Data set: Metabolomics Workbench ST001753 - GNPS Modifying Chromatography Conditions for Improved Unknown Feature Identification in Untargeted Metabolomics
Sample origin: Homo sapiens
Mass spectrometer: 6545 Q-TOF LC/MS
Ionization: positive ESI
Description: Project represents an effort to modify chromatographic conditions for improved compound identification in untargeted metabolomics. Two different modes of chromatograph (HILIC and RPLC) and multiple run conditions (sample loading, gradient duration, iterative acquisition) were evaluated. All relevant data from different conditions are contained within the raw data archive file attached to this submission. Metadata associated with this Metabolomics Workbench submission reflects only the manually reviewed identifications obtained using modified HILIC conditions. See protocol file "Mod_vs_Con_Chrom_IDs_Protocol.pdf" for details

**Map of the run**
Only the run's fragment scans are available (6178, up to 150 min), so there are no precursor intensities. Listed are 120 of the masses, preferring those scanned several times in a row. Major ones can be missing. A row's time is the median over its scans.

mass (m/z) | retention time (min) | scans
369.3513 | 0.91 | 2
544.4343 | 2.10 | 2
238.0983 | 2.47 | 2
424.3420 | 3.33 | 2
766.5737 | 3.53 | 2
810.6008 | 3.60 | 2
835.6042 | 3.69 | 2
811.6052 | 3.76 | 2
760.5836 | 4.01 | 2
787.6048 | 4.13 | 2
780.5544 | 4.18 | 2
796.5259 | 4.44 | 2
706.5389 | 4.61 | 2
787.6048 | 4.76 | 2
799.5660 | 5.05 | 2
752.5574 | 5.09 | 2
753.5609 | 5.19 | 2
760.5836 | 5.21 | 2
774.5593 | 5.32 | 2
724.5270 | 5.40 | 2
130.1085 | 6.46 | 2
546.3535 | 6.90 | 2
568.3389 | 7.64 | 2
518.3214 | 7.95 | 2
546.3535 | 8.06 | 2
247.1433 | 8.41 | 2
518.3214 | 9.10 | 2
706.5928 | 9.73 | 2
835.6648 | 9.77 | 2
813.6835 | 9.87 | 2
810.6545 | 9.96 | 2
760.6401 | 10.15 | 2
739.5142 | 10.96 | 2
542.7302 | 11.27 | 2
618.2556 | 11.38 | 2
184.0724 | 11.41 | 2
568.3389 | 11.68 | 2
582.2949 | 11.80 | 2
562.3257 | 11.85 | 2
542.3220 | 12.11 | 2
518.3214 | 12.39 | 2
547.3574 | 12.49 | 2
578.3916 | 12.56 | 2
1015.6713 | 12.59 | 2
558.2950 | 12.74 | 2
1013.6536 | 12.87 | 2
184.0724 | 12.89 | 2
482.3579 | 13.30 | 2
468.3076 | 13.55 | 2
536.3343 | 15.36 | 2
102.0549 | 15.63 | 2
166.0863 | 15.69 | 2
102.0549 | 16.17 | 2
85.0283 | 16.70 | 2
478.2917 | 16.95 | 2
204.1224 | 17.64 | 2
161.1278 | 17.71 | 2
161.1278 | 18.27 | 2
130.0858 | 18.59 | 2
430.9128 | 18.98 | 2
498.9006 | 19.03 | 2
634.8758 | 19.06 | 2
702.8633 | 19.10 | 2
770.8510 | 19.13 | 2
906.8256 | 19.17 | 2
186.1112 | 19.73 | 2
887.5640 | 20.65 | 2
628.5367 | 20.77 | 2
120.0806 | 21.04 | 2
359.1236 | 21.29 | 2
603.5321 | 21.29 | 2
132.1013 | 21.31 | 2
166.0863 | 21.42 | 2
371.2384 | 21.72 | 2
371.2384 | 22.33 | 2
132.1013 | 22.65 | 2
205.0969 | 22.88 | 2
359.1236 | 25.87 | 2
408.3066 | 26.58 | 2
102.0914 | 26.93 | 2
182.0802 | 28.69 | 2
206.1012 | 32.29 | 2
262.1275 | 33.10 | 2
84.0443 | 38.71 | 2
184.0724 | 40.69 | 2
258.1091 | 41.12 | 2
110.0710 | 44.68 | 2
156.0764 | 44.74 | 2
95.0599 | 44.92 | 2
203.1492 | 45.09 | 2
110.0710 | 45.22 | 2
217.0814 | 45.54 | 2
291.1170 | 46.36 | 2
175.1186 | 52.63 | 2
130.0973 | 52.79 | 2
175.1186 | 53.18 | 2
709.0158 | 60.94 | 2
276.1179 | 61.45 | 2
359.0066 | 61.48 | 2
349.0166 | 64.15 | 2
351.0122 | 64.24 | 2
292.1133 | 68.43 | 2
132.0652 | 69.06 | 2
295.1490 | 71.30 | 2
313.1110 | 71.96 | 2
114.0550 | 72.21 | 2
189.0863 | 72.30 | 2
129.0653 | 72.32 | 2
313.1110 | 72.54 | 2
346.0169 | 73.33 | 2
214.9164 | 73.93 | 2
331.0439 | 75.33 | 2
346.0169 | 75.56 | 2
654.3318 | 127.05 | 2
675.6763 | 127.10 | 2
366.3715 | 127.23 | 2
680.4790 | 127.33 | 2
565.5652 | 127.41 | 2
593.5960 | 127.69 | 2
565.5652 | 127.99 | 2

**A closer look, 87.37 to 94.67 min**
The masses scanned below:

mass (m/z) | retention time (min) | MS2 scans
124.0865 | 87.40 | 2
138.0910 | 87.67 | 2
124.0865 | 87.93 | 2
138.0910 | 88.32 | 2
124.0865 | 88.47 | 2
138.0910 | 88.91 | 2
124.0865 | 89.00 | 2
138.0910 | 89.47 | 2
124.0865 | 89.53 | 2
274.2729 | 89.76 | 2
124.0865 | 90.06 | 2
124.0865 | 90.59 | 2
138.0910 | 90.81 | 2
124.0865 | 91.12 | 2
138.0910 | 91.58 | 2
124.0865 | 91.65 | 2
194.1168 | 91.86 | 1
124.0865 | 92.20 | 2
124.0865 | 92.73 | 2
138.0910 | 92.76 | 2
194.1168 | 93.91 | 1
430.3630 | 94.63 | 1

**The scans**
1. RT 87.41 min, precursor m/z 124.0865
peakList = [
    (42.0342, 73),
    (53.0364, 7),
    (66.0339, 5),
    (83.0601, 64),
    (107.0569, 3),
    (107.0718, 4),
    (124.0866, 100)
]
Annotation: Composition C6H10N3+; not identified further. (p = 0.98).
Peak assignments:
42.0342 C2H4N+ (loss of C4H6N2)
66.0339 C4H4N+ (loss of C2H6N2)
83.0601 C4H7N2+ (loss of C2H3N)
124.0866 C6H10N3+ precursor

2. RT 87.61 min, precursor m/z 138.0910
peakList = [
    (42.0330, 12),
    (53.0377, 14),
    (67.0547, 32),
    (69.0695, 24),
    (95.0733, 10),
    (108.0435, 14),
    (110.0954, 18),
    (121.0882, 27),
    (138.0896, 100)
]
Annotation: Composition C8H12NO+; not identified further. (p = 0.96).
Peak assignments:
42.0330 C2H4N+ (loss of C6H8O)
53.0377 C4H5+ (loss of C4H7NO)
67.0547 C5H7+ (loss of C3H5NO)
69.0695 C5H9+ (loss of C3H3NO)
108.0435 C6H6NO+ (loss of C2H6)
110.0954 C7H12N+ (loss of CO)
121.0882 C8H11N+•
138.0896 C8H12NO+ precursor
Ranked candidates for C8H12NO [M]+:
Cc1cc[n+](C)c(C)c1O (in silico): 0.13
1-hydroxy-3,4,5-trimethylpyridin-1-ium, Cc1c[n+](O)cc(C)c1C: 0.06
1-hydroxy-2,3,4-trimethylpyridin-1-ium, Cc1cc[n+](O)c(C)c1C: 0.06
1,2,6-trimethylpyridin-1-ium-3-ol, Cc1ccc(O)c(C)[n+]1C: 0.04
Cc1c[n+](C)cc(O)c1C (in silico): 0.04
something else: 0.67

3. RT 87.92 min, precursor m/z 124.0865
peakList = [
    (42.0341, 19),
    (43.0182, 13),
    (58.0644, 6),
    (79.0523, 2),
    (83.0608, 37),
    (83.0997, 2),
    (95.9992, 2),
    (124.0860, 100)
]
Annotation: Composition C6H10N3+; not identified further. (p = 1.00).
Peak assignments:
42.0341 C2H4N+ (loss of C4H6N2)
58.0644 C3H8N+ (loss of C3H2N2)
83.0608 C4H7N2+ (loss of C2H3N)
124.0860 C6H10N3+ precursor

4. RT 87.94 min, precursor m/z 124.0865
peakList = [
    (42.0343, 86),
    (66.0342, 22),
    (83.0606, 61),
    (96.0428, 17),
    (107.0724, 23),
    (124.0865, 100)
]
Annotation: Composition C6H10N3+; not identified further. (p = 0.98).
Peak assignments:
42.0343 C2H4N+ (loss of C4H6N2)
66.0342 C4H4N+ (loss of C2H6N2)
83.0606 C4H7N2+ (loss of C2H3N)
124.0865 C6H10N3+ precursor

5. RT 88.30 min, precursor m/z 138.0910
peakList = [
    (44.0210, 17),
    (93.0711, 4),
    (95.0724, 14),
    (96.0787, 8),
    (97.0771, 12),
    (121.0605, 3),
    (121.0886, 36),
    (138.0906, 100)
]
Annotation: Likely formula C8H11NO ([M+H]+, ion C8H12NO+). (p = 0.90).
Peak assignments:
121.0886 C8H11N+•
138.0906 C8H12NO+ precursor
Ranked candidates:
1-hydroxy-2,3,4-trimethylpyridin-1-ium, Cc1cc[n+](O)c(C)c1C as [M]+: 0.05
N,N-Dimethylaniline N-oxide, C[N+](C)([O-])c1ccccc1 as [M+H]+: 0.03
1-hydroxy-3,4,5-trimethylpyridin-1-ium, Cc1c[n+](O)cc(C)c1C as [M]+: 0.03
something else: 0.89

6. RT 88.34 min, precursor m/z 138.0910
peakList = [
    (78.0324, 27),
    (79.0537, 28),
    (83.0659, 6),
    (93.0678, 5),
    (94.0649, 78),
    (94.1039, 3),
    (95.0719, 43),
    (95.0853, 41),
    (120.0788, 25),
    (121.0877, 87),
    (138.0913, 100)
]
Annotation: Composition C8H12NO+; not identified further. (p = 1.00).
Peak assignments:
79.0537 C6H7+ (loss of C2H5NO)
94.0649 C6H8N+ (loss of C2H4O)
95.0853 C7H11+ (loss of HNCO)
121.0877 C8H11N+•
138.0913 C8H12NO+ precursor
Ranked candidates for C8H12NO [M]+:
1-hydroxy-3,4,5-trimethylpyridin-1-ium, Cc1c[n+](O)cc(C)c1C: 0.09
1-hydroxy-2,4,5-trimethylpyridin-1-ium, Cc1cc(C)[n+](O)cc1C: 0.06
1-hydroxy-2,4,6-trimethylpyridin-1-ium, Cc1cc(C)[n+](O)c(C)c1: 0.06
1-hydroxy-2,3,4-trimethylpyridin-1-ium, Cc1cc[n+](O)c(C)c1C: 0.05
something else: 0.74

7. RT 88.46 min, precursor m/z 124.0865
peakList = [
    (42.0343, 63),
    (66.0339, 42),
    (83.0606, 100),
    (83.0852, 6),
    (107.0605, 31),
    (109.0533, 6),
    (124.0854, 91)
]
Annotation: Composition C6H10N3+; not identified further. (p = 1.00).
Peak assignments:
42.0343 C2H4N+ (loss of C4H6N2)
66.0339 C4H4N+ (loss of C2H6N2)
83.0606 C4H7N2+ (loss of C2H3N)
107.0605 C6H7N2+ (loss of NH3)
124.0854 C6H10N3+ precursor

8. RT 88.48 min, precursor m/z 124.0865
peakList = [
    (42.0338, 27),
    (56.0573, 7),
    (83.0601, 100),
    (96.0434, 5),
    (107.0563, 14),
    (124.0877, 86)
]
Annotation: Composition C6H10N3+; not identified further. (p = 1.00).
Peak assignments:
42.0338 C2H4N+ (loss of C4H6N2)
83.0601 C4H7N2+ (loss of C2H3N)
124.0877 C6H10N3+ precursor

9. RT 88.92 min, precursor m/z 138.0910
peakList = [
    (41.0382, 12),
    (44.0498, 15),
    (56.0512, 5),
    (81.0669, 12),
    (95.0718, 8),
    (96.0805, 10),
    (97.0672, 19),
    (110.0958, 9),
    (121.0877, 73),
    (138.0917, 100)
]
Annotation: Composition C8H12NO+; not identified further. (p = 0.99).
Peak assignments:
41.0382 C3H5+ (loss of C5H7NO)
44.0498 C2H6N+ (loss of C6H6O)
96.0805 C6H10N+ (loss of C2H2O)
110.0958 C7H12N+ (loss of CO)
121.0877 C8H11N+•
138.0917 C8H12NO+ precursor
Ranked candidates:
2,4,6-Trimethylpyridine 1-oxide, Cc1cc(C)[n+]([O-])c(C)c1 as [M+H]+: 0.17
1-hydroxy-3,4,5-trimethylpyridin-1-ium, Cc1c[n+](O)cc(C)c1C as [M]+: 0.09
1-hydroxy-2,3,4-trimethylpyridin-1-ium, Cc1cc[n+](O)c(C)c1C as [M]+: 0.09
1-hydroxy-2,3,6-trimethylpyridin-1-ium, Cc1ccc(C)[n+](O)c1C as [M]+: 0.08
2,4,5-trimethyl-1-oxidopyridin-1-ium, Cc1cc(C)[n+]([O-])cc1C as [M+H]+: 0.04
something else: 0.53

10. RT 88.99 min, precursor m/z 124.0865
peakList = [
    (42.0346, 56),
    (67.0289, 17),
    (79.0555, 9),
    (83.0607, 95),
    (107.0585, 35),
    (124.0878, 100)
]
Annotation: Composition C6H10N3+; not identified further. (p = 1.00).
Peak assignments:
42.0346 C2H4N+ (loss of C4H6N2)
67.0289 C3H3N2+ (loss of C3H7N)
83.0607 C4H7N2+ (loss of C2H3N)
124.0878 C6H10N3+ precursor

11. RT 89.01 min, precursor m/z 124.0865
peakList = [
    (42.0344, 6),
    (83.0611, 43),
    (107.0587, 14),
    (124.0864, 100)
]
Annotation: Composition C6H10N3+; not identified further. (p = 1.00).
Peak assignments:
42.0344 C2H4N+ (loss of C4H6N2)
83.0611 C4H7N2+ (loss of C2H3N)
124.0864 C6H10N3+ precursor

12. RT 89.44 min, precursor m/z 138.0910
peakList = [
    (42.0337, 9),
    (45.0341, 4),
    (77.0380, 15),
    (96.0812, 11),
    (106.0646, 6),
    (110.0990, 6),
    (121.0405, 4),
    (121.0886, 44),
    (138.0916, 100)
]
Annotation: Likely formula C8H11NO ([M+H]+, ion C8H12NO+). (p = 0.96).
Peak assignments:
42.0337 C2H4N+ (loss of C6H8O)
45.0341 C2H5O+ (loss of C6H7N)
77.0380 C6H5+ (loss of C2H7NO)
96.0812 C6H10N+ (loss of C2H2O)
106.0646 C7H8N+ (loss of CH4O)
121.0886 C8H11N+•
138.0916 C8H12NO+ precursor
Ranked candidates:
N,N-Dimethylaniline N-oxide, C[N+](C)([O-])c1ccccc1 as [M+H]+: 0.25
3-ethyl-1-hydroxy-5-methylpyridin-1-ium, CCc1cc(C)c[n+](O)c1 as [M]+: 0.03
1-hydroxy-3,4,5-trimethylpyridin-1-ium, Cc1c[n+](O)cc(C)c1C as [M]+: 0.03
something else: 0.69

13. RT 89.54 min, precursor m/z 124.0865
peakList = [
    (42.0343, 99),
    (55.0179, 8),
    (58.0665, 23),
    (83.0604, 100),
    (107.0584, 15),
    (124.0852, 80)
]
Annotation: Composition C6H10N3+; not identified further. (p = 1.00).
Peak assignments:
42.0343 C2H4N+ (loss of C4H6N2)
83.0604 C4H7N2+ (loss of C2H3N)
124.0852 C6H10N3+ precursor

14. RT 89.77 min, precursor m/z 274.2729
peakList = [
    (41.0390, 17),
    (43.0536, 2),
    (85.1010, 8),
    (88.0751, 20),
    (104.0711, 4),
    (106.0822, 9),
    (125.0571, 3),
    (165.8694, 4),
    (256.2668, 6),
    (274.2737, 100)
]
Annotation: Composition C16H36NO2+; not identified further. (p = 1.00).
Peak assignments:
41.0390 C3H5+
43.0536 C3H7+
85.1010 C6H13+ (loss of C10H23NO2)
88.0751 C4H10NO+ (loss of C12H26O)
104.0711 C4H10NO2+ (loss of C12H26)
274.2737 C16H36NO2+ precursor

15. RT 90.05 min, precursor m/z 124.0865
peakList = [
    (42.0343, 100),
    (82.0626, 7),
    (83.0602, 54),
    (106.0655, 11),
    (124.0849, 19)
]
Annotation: Composition C6H10N3+; not identified further. (p = 1.00).
Peak assignments:
42.0343 C2H4N+ (loss of C4H6N2)
83.0602 C4H7N2+ (loss of C2H3N)

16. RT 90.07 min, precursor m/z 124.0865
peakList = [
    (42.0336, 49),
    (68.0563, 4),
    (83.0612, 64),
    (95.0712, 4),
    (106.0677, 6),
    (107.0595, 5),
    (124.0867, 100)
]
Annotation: Composition C6H10N3+; not identified further. (p = 1.00).
Peak assignments:
42.0336 C2H4N+ (loss of C4H6N2)
83.0612 C4H7N2+ (loss of C2H3N)
107.0595 C6H7N2+ (loss of NH3)
124.0867 C6H10N3+ precursor

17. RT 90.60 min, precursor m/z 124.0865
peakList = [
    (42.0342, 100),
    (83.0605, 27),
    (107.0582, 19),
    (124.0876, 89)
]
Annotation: Likely formula C6H9N3 ([M+H]+, ion C6H10N3+). (p = 0.99).
Peak assignments:
42.0342 C2H4N+ (loss of C4H6N2)
83.0605 C4H7N2+ (loss of C2H3N)
124.0876 C6H10N3+ precursor
Ranked candidates for C6H9N3 [M+H]+:
2,4,6-trimethyl-1,3,5-triazine, Cc1nc(C)nc(C)n1: 0.15
Cyanomethine, Cc1cc(N)nc(C)n1: 0.09
2,5-dimethylpyrimidin-4-amine, Cc1ncc(C)c(N)n1: 0.03
something else: 0.73

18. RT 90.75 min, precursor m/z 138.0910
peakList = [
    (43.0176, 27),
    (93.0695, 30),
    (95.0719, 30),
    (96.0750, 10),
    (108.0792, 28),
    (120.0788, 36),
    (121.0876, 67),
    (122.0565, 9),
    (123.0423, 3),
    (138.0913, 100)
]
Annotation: Composition C8H12NO+; not identified further. (p = 1.00).
Peak assignments:
43.0176 C2H3O+ (loss of C6H9N)
93.0695 C7H9+ (loss of CH3NO)
121.0876 C8H11N+•
138.0913 C8H12NO+ precursor
Ranked candidates for C8H12NO [M]+:
1-hydroxy-3,4,5-trimethylpyridin-1-ium, Cc1c[n+](O)cc(C)c1C: 0.09
1-hydroxy-2,3,4-trimethylpyridin-1-ium, Cc1cc[n+](O)c(C)c1C: 0.09
1-hydroxy-2,3,6-trimethylpyridin-1-ium, Cc1ccc(C)[n+](O)c1C: 0.06
1-hydroxy-2,4,5-trimethylpyridin-1-ium, Cc1cc(C)[n+](O)cc1C: 0.03
something else: 0.73

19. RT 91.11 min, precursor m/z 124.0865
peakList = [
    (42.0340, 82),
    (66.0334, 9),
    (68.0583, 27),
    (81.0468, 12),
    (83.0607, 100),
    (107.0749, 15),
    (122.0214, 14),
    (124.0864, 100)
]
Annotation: Composition C6H10N3+; not identified further. (p = 0.98).
Peak assignments:
42.0340 C2H4N+ (loss of C4H6N2)
66.0334 C4H4N+ (loss of C2H6N2)
83.0607 C4H7N2+ (loss of C2H3N)
124.0864 C6H10N3+ precursor

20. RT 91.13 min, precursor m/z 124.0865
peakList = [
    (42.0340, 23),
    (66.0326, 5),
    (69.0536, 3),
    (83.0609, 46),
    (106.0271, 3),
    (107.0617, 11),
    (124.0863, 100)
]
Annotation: Composition C6H10N3+; not identified further. (p = 1.00).
Peak assignments:
42.0340 C2H4N+ (loss of C4H6N2)
83.0609 C4H7N2+ (loss of C2H3N)
124.0863 C6H10N3+ precursor

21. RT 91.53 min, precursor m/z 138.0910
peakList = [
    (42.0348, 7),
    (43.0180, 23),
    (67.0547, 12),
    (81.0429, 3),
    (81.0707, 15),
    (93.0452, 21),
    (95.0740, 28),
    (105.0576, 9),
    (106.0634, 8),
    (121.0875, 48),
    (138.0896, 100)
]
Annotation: Likely formula C8H11NO ([M+H]+, ion C8H12NO+). (p = 0.94).
Peak assignments:
43.0180 C2H3O+ (loss of C6H9N)
67.0547 C5H7+ (loss of C3H5NO)
81.0707 C6H9+ (loss of C2H3NO)
105.0576 C7H7N+•
121.0875 C8H11N+•
138.0896 C8H12NO+ precursor

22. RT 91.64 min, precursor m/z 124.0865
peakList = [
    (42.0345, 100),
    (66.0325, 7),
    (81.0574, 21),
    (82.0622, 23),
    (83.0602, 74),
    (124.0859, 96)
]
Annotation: Composition C6H10N3+; not identified further. (p = 1.00).
Peak assignments:
42.0345 C2H4N+ (loss of C4H6N2)
83.0602 C4H7N2+ (loss of C2H3N)
124.0859 C6H10N3+ precursor

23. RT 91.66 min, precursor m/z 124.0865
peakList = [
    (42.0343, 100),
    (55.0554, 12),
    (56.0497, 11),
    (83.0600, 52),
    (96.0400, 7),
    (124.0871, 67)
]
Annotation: Composition C6H10N3+; not identified further. (p = 0.98).
Peak assignments:
42.0343 C2H4N+ (loss of C4H6N2)
56.0497 C3H6N+ (loss of C3H4N2)
83.0600 C4H7N2+ (loss of C2H3N)
124.0871 C6H10N3+ precursor

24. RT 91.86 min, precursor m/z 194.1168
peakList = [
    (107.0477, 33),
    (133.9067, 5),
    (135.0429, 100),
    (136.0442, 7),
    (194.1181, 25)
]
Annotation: Composition C11H16NO2+; not identified further. (p = 0.99).
Peak assignments:
135.0429 C8H7O2+ (loss of C3H9N)
194.1181 C11H16NO2+ precursor

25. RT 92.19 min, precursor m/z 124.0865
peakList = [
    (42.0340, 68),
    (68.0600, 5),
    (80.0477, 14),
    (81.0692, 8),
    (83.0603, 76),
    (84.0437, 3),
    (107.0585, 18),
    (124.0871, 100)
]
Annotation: Composition C6H10N3+; not identified further. (p = 1.00).
Peak assignments:
42.0340 C2H4N+ (loss of C4H6N2)
83.0603 C4H7N2+ (loss of C2H3N)
124.0871 C6H10N3+ precursor

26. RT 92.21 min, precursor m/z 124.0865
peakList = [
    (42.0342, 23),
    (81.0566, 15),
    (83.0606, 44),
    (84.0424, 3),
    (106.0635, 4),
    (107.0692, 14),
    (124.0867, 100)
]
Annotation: Composition C6H10N3+; not identified further. (p = 1.00).
Peak assignments:
42.0342 C2H4N+ (loss of C4H6N2)
83.0606 C4H7N2+ (loss of C2H3N)
124.0867 C6H10N3+ precursor

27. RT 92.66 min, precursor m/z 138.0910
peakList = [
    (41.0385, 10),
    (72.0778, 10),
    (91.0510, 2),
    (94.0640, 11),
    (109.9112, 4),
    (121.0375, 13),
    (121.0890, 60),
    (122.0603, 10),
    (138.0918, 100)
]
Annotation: Likely formula C8H11NO ([M+H]+, ion C8H12NO+). (p = 0.93).
Peak assignments:
41.0385 C3H5+ (loss of C5H7NO)
94.0640 C6H8N+ (loss of C2H4O)
121.0890 C8H11N+•
122.0603 C7H8NO+ (loss of CH4)
138.0918 C8H12NO+ precursor
Ranked candidates for C8H11NO [M+H]+:
2-ethyl-1-methylpyridin-4-one, CCc1cc(=O)ccn1C: 0.12
N,2-dimethylbenzeneamine oxide, Cc1ccccc1[NH+](C)[O-]: 0.07
C=C1C=C[N+]2([O-])CCCC12 (in silico): 0.05
something else: 0.76

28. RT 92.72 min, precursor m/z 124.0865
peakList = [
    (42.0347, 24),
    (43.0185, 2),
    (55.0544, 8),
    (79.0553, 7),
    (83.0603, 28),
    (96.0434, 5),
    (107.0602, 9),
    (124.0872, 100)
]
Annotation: Composition C6H10N3+; not identified further. (p = 1.00).
Peak assignments:
42.0347 C2H4N+ (loss of C4H6N2)
55.0544 C4H7+ (loss of C2H3N3)
83.0603 C4H7N2+ (loss of C2H3N)
107.0602 C6H7N2+ (loss of NH3)
124.0872 C6H10N3+ precursor

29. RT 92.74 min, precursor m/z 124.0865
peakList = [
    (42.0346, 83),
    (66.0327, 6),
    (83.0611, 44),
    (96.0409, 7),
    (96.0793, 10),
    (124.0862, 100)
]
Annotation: Composition C6H10N3+; not identified further. (p = 0.98).
Peak assignments:
42.0346 C2H4N+ (loss of C4H6N2)
83.0611 C4H7N2+ (loss of C2H3N)
124.0862 C6H10N3+ precursor

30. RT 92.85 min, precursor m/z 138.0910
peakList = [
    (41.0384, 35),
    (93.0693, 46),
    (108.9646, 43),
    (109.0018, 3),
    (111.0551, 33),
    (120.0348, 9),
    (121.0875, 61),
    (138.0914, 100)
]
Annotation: Likely formula C8H11NO ([M+H]+, ion C8H12NO+). (p = 0.91).
Peak assignments:
41.0384 C3H5+ (loss of C5H7NO)
93.0693 C7H9+ (loss of CH3NO)
121.0875 C8H11N+•
138.0914 C8H12NO+ precursor
Ranked candidates for C8H11NO [M+H]+:
CC1=CC=C(C=NO)CC1: 0.12
CC1=CCC(C=NO)=CC1: 0.06
N,N-Dimethylaniline N-oxide, C[N+](C)([O-])c1ccccc1: 0.05
something else: 0.77

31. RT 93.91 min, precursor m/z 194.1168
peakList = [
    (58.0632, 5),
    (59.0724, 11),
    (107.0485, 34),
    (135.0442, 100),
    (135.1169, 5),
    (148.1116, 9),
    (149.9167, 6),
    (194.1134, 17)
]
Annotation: Composition C11H16NO2+; not identified further. (p = 0.98).
Peak assignments:
107.0485 C7H7O+ (loss of C4H9NO)
135.0442 C8H7O2+ (loss of C3H9N)
135.1169 C10H15+ (loss of CHNO2)
148.1116 C10H14N+ (loss of CH2O2)
Ranked candidates for C11H15NO2 [M+H]+:
2-phenyl-2-(trimethylazaniumyl)acetate, C[N+](C)(C)C(C(=O)[O-])c1ccccc1: 0.32
2-phenyl-2-(propylamino)acetic acid, CCCNC(C(=O)O)c1ccccc1: 0.06
something else: 0.62

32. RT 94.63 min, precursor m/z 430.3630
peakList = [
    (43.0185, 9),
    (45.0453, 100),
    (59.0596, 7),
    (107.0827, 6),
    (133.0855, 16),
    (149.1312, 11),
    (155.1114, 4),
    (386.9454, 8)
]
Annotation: Candidate ion formulas, none certain: C23H48N3O4+, score 0.51. The first would be C23H47N3O4 as [M+H]+. If C23H48N3O4+: peaks explained: 149.1312 C11H17+, 59.0596 C2H7N2+, 43.0185 C2H3O+.

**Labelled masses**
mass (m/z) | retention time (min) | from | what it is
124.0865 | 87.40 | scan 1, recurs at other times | C6H10N3+ (perhaps background, or a peak's tail)
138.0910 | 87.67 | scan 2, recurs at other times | C8H12NO+ (perhaps background, or a peak's tail)
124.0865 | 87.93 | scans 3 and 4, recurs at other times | C6H10N3+ (perhaps background, or a peak's tail)
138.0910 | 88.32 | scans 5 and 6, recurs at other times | probably C8H11NO [M+H]+ (perhaps background, or a peak's tail)
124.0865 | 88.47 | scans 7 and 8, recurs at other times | C6H10N3+ (perhaps background, or a peak's tail)
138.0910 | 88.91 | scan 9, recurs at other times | C8H12NO+ (perhaps background, or a peak's tail)
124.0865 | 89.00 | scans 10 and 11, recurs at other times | C6H10N3+ (perhaps background, or a peak's tail)
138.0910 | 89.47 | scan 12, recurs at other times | probably C8H11NO [M+H]+ (perhaps background, or a peak's tail)
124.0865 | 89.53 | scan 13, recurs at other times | C6H10N3+ (perhaps background, or a peak's tail)
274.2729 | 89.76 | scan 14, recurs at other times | C16H36NO2+ (perhaps background, or a peak's tail)
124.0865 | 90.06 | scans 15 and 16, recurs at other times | C6H10N3+ (perhaps background, or a peak's tail)
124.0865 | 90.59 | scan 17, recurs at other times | probably C6H9N3 [M+H]+ (perhaps background, or a peak's tail)
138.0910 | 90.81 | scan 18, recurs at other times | C8H12NO+ (perhaps background, or a peak's tail)
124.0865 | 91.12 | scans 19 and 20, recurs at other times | C6H10N3+ (perhaps background, or a peak's tail)
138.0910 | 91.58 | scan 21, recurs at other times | probably C8H11NO [M+H]+ (perhaps background, or a peak's tail)
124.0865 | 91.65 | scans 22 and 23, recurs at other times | C6H10N3+ (perhaps background, or a peak's tail)
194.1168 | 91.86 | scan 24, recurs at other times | C11H16NO2+ (perhaps background, or a peak's tail)
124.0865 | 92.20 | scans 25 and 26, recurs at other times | C6H10N3+ (perhaps background, or a peak's tail)
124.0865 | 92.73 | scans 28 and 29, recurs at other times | C6H10N3+ (perhaps background, or a peak's tail)
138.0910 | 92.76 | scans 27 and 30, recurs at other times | probably C8H11NO [M+H]+ (perhaps background, or a peak's tail)
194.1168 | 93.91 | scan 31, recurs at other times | C11H16NO2+ (perhaps background, or a peak's tail)
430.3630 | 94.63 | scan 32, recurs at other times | unlabelled (perhaps background, or a peak's tail)